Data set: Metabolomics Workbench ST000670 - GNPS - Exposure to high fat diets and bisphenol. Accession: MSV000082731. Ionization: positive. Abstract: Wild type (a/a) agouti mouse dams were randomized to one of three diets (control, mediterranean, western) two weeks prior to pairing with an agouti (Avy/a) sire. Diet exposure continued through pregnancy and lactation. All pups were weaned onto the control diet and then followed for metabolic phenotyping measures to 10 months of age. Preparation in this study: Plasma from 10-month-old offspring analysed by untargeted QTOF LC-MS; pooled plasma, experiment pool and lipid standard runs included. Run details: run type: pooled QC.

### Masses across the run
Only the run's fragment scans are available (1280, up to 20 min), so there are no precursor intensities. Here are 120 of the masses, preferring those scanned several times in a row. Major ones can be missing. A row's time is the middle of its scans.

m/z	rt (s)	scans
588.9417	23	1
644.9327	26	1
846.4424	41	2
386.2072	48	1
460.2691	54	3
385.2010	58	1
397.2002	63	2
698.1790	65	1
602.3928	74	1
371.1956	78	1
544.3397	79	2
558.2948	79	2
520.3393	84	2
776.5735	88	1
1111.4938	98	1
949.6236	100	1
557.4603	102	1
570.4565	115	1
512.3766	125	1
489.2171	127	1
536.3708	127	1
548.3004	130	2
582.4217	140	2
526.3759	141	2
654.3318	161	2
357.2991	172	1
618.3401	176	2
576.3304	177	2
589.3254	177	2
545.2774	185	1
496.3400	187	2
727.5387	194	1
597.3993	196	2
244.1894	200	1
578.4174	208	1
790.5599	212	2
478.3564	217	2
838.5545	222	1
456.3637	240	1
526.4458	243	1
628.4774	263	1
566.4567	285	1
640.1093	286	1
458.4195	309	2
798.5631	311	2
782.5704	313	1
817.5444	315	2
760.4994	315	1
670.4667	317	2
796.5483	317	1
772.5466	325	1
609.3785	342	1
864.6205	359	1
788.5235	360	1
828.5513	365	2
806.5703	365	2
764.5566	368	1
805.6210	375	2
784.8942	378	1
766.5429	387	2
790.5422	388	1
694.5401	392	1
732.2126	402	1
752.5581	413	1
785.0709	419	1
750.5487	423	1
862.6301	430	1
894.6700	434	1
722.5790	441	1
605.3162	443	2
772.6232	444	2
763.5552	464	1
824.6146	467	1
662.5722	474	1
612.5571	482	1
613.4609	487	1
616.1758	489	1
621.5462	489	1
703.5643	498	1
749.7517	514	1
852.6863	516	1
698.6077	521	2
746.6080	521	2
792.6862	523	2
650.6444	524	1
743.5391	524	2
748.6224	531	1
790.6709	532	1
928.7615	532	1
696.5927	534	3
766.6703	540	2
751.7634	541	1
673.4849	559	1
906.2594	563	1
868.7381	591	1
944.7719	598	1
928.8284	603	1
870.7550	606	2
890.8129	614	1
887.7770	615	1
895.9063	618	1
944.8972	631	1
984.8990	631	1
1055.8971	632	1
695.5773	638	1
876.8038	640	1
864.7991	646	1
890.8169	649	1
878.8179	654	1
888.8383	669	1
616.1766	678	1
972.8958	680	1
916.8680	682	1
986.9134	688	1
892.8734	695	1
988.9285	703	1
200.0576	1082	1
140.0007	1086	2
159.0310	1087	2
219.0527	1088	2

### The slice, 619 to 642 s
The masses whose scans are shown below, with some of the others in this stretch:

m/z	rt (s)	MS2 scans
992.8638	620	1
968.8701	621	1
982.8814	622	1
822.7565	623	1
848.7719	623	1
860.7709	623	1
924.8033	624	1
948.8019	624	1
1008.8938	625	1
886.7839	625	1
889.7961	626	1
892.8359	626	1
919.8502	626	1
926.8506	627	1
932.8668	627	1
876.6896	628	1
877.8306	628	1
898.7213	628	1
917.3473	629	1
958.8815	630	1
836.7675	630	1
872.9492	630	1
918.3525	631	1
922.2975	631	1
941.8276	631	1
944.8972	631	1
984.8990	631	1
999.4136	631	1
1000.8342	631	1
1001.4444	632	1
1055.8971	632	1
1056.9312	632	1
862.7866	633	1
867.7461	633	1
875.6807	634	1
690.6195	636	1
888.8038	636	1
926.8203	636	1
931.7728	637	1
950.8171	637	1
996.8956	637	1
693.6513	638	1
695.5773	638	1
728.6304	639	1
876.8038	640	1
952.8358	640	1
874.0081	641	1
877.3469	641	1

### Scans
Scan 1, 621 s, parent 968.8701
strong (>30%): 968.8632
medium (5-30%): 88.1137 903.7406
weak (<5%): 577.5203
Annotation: Ion formula probably C62H114NO6+. This scan alone may not settle the call.

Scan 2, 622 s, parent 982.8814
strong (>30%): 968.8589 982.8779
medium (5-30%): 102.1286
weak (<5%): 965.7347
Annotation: Ion formula probably C63H116NO6+. This scan alone may not settle the call.
Annotated peaks: 968.8589: C62H114NO6+ | 982.8779: precursor

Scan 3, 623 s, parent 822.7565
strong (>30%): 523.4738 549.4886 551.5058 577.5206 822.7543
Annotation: Level 3: TG 48:1 | C51H96O6 | [M+NH4]+.
Annotated peaks: 523.4738: C33H63O4+ | 549.4886: C35H65O4+ | 551.5058: C35H67O4+ | 577.5206: C37H69O4+ | 822.7543: precursor

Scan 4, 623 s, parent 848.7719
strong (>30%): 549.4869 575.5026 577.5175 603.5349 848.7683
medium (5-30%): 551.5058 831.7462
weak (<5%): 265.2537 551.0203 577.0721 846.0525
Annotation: [M+NH4]+ of TG 50:2, C53H98O6 (rule-based lipid annotation).
Annotated peaks: 265.2537: C18H33O+ | 549.4869: C35H65O4+ | 551.5058: C35H67O4+ | 575.5026: C37H67O4+ | 577.5175: C37H69O4+ | 603.5349: C39H71O4+ | 831.7462: C53H99O6+ | 848.7683: precursor

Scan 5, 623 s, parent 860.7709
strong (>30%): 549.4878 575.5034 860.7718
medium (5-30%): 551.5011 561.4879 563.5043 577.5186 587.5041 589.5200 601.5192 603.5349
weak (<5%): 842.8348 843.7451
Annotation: triacylglycerol; TG 51:3; C54H98O6; [M+NH4]+.
Annotated peaks: 549.4878: C35H65O4+ | 551.5011: C35H67O4+ | 561.4879: C36H65O4+ | 563.5043: C36H67O4+ | 575.5034: C37H67O4+ | 577.5186: C37H69O4+ | 587.5041: C38H67O4+ | 589.5200: C38H69O4+ | 601.5192: C39H69O4+ | 603.5349: C39H71O4+ | 843.7451: C54H99O6+ | 860.7718: precursor

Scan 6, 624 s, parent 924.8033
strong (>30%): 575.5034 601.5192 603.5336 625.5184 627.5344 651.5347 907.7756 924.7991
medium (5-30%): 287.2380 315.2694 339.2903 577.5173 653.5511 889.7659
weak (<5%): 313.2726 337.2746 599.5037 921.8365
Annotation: Level 3: TG 56:6 | C59H102O6 | [M+NH4]+.
Annotated peaks: 287.2380: C20H31O+ | 313.2726: C19H37O3+ | 315.2694: C22H35O+ | 337.2746: C21H37O3+ | 339.2903: C21H39O3+ | 575.5034: C37H67O4+ | 577.5173: C37H69O4+ | 599.5037: C39H67O4+ | 601.5192: C39H69O4+ | 603.5336: C39H71O4+ | 625.5184: C41H69O4+ | 627.5344: C41H71O4+ | 651.5347: C43H71O4+ | 653.5511: C43H73O4+ | 889.7659: C59H101O5+ | 907.7756: C59H103O6+ | 924.7991: precursor

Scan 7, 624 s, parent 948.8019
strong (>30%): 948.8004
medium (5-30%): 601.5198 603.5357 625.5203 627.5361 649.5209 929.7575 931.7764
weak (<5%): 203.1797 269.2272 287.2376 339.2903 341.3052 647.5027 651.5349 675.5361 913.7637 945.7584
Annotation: Level 3: TG 58:8 | C61H102O6 | [M+NH4]+.
Annotated peaks: 203.1797: C15H23+ | 269.2272: C20H29+ | 287.2376: C20H31O+ | 339.2903: C21H39O3+ | 341.3052: C21H41O3+ | 601.5198: C39H69O4+ | 603.5357: C39H71O4+ | 625.5203: C41H69O4+ | 627.5361: C41H71O4+ | 647.5027: C43H67O4+ | 649.5209: C43H69O4+ | 651.5349: C43H71O4+ | 675.5361: C45H71O4+ | 913.7637: C61H101O5+ | 931.7764: C61H103O6+ | 948.8004: precursor

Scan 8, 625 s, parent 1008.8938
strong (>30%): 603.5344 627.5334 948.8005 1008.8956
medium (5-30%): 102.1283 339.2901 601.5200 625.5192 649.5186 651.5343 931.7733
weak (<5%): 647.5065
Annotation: Ion formula probably C65H118NO6+.
Annotated peaks: 339.2901: C21H39O3+ | 601.5200: C39H69O4+ | 603.5344: C39H71O4+ | 625.5192: C41H69O4+ | 627.5334: C41H71O4+ | 651.5343: C43H71O4+ | 1008.8956: precursor

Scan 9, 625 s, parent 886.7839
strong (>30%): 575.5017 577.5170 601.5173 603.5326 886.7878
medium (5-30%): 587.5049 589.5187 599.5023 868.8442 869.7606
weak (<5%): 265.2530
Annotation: triacylglycerol; TG 53:4; C56H100O6; [M+NH4]+.
Annotated peaks: 265.2530: C18H33O+ | 575.5017: C37H67O4+ | 577.5170: C37H69O4+ | 587.5049: C38H67O4+ | 589.5187: C38H69O4+ | 599.5023: C39H67O4+ | 601.5173: C39H69O4+ | 603.5326: C39H71O4+ | 869.7606: C56H101O6+ | 886.7878: precursor

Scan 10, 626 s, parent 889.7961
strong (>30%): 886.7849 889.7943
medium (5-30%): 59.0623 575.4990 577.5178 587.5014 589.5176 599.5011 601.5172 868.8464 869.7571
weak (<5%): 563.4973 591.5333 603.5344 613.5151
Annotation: Composition C55H105N2O6+; not identified further. Another ion of the same compound would help confirm this.

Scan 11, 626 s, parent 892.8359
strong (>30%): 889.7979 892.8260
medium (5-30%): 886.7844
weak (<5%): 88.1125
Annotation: Ion formula probably C56H110NO6+. This scan alone may not settle the call. Much of the strong signal is not assigned to this ion.

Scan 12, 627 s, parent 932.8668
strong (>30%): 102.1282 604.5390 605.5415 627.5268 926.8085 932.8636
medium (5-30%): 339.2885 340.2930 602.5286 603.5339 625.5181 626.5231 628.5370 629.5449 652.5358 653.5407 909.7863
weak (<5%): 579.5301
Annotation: Composition C59H114NO6+; not identified further.
Annotated peaks: 339.2885: C21H39O3+ | 603.5339: C39H71O4+ | 604.5390: C39H72O4+• | 605.5415: C38H71NO4+• | 932.8636: precursor

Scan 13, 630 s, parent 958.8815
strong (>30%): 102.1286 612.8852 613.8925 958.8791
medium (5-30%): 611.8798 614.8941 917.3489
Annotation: Ion formula probably C61H116NO6+. This scan alone may not settle the call.

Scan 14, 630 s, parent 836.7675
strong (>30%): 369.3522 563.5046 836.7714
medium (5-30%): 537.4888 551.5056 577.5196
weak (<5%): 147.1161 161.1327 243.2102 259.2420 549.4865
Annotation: triacylglycerol; TG 49:1; C52H98O6; [M+NH4]+.
Annotated peaks: 147.1161: C11H15+ | 161.1327: C12H17+ | 243.2102: C18H27+ | 259.2420: C19H31+ | 369.3522: C27H45+ | 537.4888: C34H65O4+ | 549.4865: C35H65O4+ | 551.5056: C35H67O4+ | 563.5046: C36H67O4+ | 577.5196: C37H69O4+ | 836.7714: precursor

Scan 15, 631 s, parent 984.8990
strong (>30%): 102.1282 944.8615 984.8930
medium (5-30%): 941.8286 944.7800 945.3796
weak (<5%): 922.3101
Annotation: Ion formula probably C63H118NO6+.
Annotated peaks: 944.8615: C60H114NO6+ | 984.8930: precursor

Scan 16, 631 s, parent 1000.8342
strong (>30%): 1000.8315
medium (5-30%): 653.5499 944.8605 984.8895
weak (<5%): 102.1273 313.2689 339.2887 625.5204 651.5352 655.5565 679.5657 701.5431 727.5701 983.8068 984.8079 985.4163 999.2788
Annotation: Ion formula probably C65H110NO6+.

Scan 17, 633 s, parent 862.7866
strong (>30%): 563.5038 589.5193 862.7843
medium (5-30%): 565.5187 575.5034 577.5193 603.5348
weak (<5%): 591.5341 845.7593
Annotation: Lipid: TG 51:2 (C54H100O6, [M+NH4]+). Sum composition; the individual chains are not resolved.
Annotated peaks: 563.5038: C36H67O4+ | 565.5187: C36H69O4+ | 575.5034: C37H67O4+ | 577.5193: C37H69O4+ | 589.5193: C38H69O4+ | 591.5341: C38H71O4+ | 603.5348: C39H71O4+ | 845.7593: C54H101O6+ | 862.7843: precursor

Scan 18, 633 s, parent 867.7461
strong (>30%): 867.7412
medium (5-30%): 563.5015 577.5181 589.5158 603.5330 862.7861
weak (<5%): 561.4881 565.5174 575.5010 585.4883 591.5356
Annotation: Elutes with scan 17, and the two masses fit one molecule, C54H100O6, as [M+NH4]+ there and [M+Na]+ here. That would make the ion C54H100NaO6+.

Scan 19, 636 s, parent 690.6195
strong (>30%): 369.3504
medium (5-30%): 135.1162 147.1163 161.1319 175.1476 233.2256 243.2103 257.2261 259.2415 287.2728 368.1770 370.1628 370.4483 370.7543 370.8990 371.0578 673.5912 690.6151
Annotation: cholesteryl ester; CE 20:4; C47H76O2; [M+NH4]+.
Annotated peaks: 135.1162: C10H15+ | 147.1163: C11H15+ | 161.1319: C12H17+ | 175.1476: C13H19+ | 233.2256: C17H29+ | 243.2103: C18H27+ | 257.2261: C19H29+ | 259.2415: C19H31+ | 287.2728: C21H35+ | 369.3504: C27H45+ | 673.5912: C47H77O2+ | 690.6151: precursor

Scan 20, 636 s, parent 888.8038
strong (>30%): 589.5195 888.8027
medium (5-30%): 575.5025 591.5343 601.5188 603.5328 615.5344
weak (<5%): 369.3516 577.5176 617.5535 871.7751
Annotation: [M+NH4]+ of TG 53:3, C56H102O6 (rule-based lipid annotation). Only the total of carbons and double bonds is known.
Annotated peaks: 369.3516: C27H45+ | 575.5025: C37H67O4+ | 577.5176: C37H69O4+ | 589.5195: C38H69O4+ | 591.5343: C38H71O4+ | 601.5188: C39H69O4+ | 603.5328: C39H71O4+ | 615.5344: C40H71O4+ | 617.5535: C40H73O4+ | 871.7751: C56H103O6+ | 888.8027: precursor

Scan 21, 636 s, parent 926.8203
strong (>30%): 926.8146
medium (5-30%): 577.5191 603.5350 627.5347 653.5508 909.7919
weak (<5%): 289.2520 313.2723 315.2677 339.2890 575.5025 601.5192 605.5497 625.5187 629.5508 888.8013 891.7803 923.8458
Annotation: triacylglycerol; TG 56:5; C59H104O6; [M+NH4]+.
Annotated peaks: 289.2520: C20H33O+ | 313.2723: C19H37O3+ | 315.2677: C22H35O+ | 339.2890: C21H39O3+ | 575.5025: C37H67O4+ | 577.5191: C37H69O4+ | 601.5192: C39H69O4+ | 603.5350: C39H71O4+ | 605.5497: C39H73O4+ | 625.5187: C41H69O4+ | 627.5347: C41H71O4+ | 629.5508: C41H73O4+ | 653.5508: C43H73O4+ | 888.8013: C56H106NO6+ | 891.7803: C59H103O5+ | 909.7919: C59H105O6+ | 926.8146: precursor

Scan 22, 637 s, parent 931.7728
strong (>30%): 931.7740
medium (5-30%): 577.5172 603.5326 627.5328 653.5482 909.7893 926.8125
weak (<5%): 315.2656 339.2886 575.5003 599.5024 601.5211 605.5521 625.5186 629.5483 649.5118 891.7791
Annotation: Elutes with scan 21, and together they fit one molecule, C59H104O6, as [M+NH4]+ there and [M+Na]+ here. That would make the ion C59H104NaO6+.
Annotated peaks: 315.2656: C20H36NaO+ | 931.7740: precursor

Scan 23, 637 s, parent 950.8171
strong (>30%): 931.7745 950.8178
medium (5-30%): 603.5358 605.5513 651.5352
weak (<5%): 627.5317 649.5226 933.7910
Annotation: Composition C61H108NO6+; not identified further.

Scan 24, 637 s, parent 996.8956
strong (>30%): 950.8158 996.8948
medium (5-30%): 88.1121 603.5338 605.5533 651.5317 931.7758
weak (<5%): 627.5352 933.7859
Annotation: Ion formula probably C64H118NO6+. Much of the strong signal is not assigned to this ion.

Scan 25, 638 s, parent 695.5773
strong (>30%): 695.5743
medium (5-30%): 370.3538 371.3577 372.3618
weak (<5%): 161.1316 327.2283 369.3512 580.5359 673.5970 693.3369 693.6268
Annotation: Appears at about the same time as scan 19, and the two masses fit one molecule, C47H76O2, as [M+NH4]+ there and [M+Na]+ here. That would make the ion C47H76NaO2+.

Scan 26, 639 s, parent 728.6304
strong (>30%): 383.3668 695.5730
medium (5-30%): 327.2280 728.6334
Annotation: Composition C50H82NO2+; not identified further.

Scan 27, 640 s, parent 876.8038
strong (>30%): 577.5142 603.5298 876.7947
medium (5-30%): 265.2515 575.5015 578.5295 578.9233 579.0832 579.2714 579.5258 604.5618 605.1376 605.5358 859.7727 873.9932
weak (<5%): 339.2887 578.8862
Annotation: Level 3: TG 52:2 | C55H102O6 | [M+NH4]+.
Annotated peaks: 265.2515: C18H33O+ | 339.2887: C21H39O3+ | 575.5015: C37H67O4+ | 859.7727: C55H103O6+ | 876.7947: precursor

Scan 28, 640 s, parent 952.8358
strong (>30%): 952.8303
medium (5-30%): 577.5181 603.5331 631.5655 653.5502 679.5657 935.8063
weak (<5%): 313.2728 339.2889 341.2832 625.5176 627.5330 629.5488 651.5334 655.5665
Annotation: Lipid: TG 58:6 (C61H106O6, [M+NH4]+).
Annotated peaks: 313.2728: C19H37O3+ | 339.2889: C21H39O3+ | 341.2832: C24H37O+ | 577.5181: C37H69O4+ | 603.5331: C39H71O4+ | 625.5176: C41H69O4+ | 627.5330: C41H71O4+ | 629.5488: C41H73O4+ | 631.5655: C41H75O4+ | 651.5334: C43H71O4+ | 653.5502: C43H73O4+ | 655.5665: C43H75O4+ | 679.5657: C45H75O4+ | 935.8063: C61H107O6+ | 952.8303: precursor

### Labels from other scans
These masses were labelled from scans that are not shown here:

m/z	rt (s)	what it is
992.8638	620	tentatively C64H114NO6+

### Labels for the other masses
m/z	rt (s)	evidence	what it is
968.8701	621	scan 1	tentatively C62H114NO6+
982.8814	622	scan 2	tentatively C63H116NO6+
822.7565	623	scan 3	TG 48:1, C51H96O6 [M+NH4]+
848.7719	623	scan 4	TG 50:2, C53H98O6 [M+NH4]+
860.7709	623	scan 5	TG 51:3, C54H98O6 [M+NH4]+
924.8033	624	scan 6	TG 56:6, C59H102O6 [M+NH4]+
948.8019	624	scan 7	TG 58:8, C61H102O6 [M+NH4]+
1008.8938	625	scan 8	tentatively C65H118NO6+
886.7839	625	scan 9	TG 53:4, C56H100O6 [M+NH4]+
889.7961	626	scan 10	probably C55H105N2O6+
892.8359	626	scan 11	tentatively C56H110NO6+ (the spectrum may be mixed)
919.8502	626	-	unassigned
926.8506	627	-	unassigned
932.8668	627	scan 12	C59H114NO6+
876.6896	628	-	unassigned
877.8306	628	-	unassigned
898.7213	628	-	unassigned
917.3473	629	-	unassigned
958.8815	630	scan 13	tentatively C61H116NO6+
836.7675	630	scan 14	TG 49:1, C52H98O6 [M+NH4]+
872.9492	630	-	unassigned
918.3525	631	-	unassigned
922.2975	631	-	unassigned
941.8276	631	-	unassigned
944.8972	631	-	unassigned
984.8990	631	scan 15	tentatively C63H118NO6+
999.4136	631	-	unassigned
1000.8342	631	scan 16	tentatively C65H110NO6+
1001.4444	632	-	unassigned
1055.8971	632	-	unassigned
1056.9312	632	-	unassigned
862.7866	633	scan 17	TG 51:2, C54H100O6 [M+NH4]+
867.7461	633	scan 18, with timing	probably [M+Na]+ of the molecule that gives 862.7866 (TG 51:2)
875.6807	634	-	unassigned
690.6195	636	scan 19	CE 20:4, C47H76O2 [M+NH4]+
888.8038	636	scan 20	TG 53:3, C56H102O6 [M+NH4]+
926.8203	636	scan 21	TG 56:5, C59H104O6 [M+NH4]+
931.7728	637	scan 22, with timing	probably [M+Na]+ of the molecule that gives 926.8203 (TG 56:5)
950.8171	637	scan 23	probably C61H108NO6+
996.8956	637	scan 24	tentatively C64H118NO6+ (the spectrum may be mixed)
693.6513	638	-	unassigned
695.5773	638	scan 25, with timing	probably [M+Na]+ of the molecule that gives 690.6195 (CE 20:4)
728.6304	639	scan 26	probably C50H82NO2+
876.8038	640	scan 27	TG 52:2, C55H102O6 [M+NH4]+
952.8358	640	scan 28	TG 58:6, C61H106O6 [M+NH4]+
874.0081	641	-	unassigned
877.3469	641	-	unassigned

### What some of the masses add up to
- At 633 s, 2 masses probably come from one molecule, TG 51:2 (C54H100O6): 862.7866 [M+NH4]+ and 867.7461 [M+Na]+.
- At 636 s, 2 masses probably come from one molecule, CE 20:4 (C47H76O2): 690.6195 [M+NH4]+ and 695.5773 [M+Na]+.
- At 636 s, 2 masses probably come from one molecule, TG 56:5 (C59H104O6): 926.8203 [M+NH4]+ and 931.7728 [M+Na]+.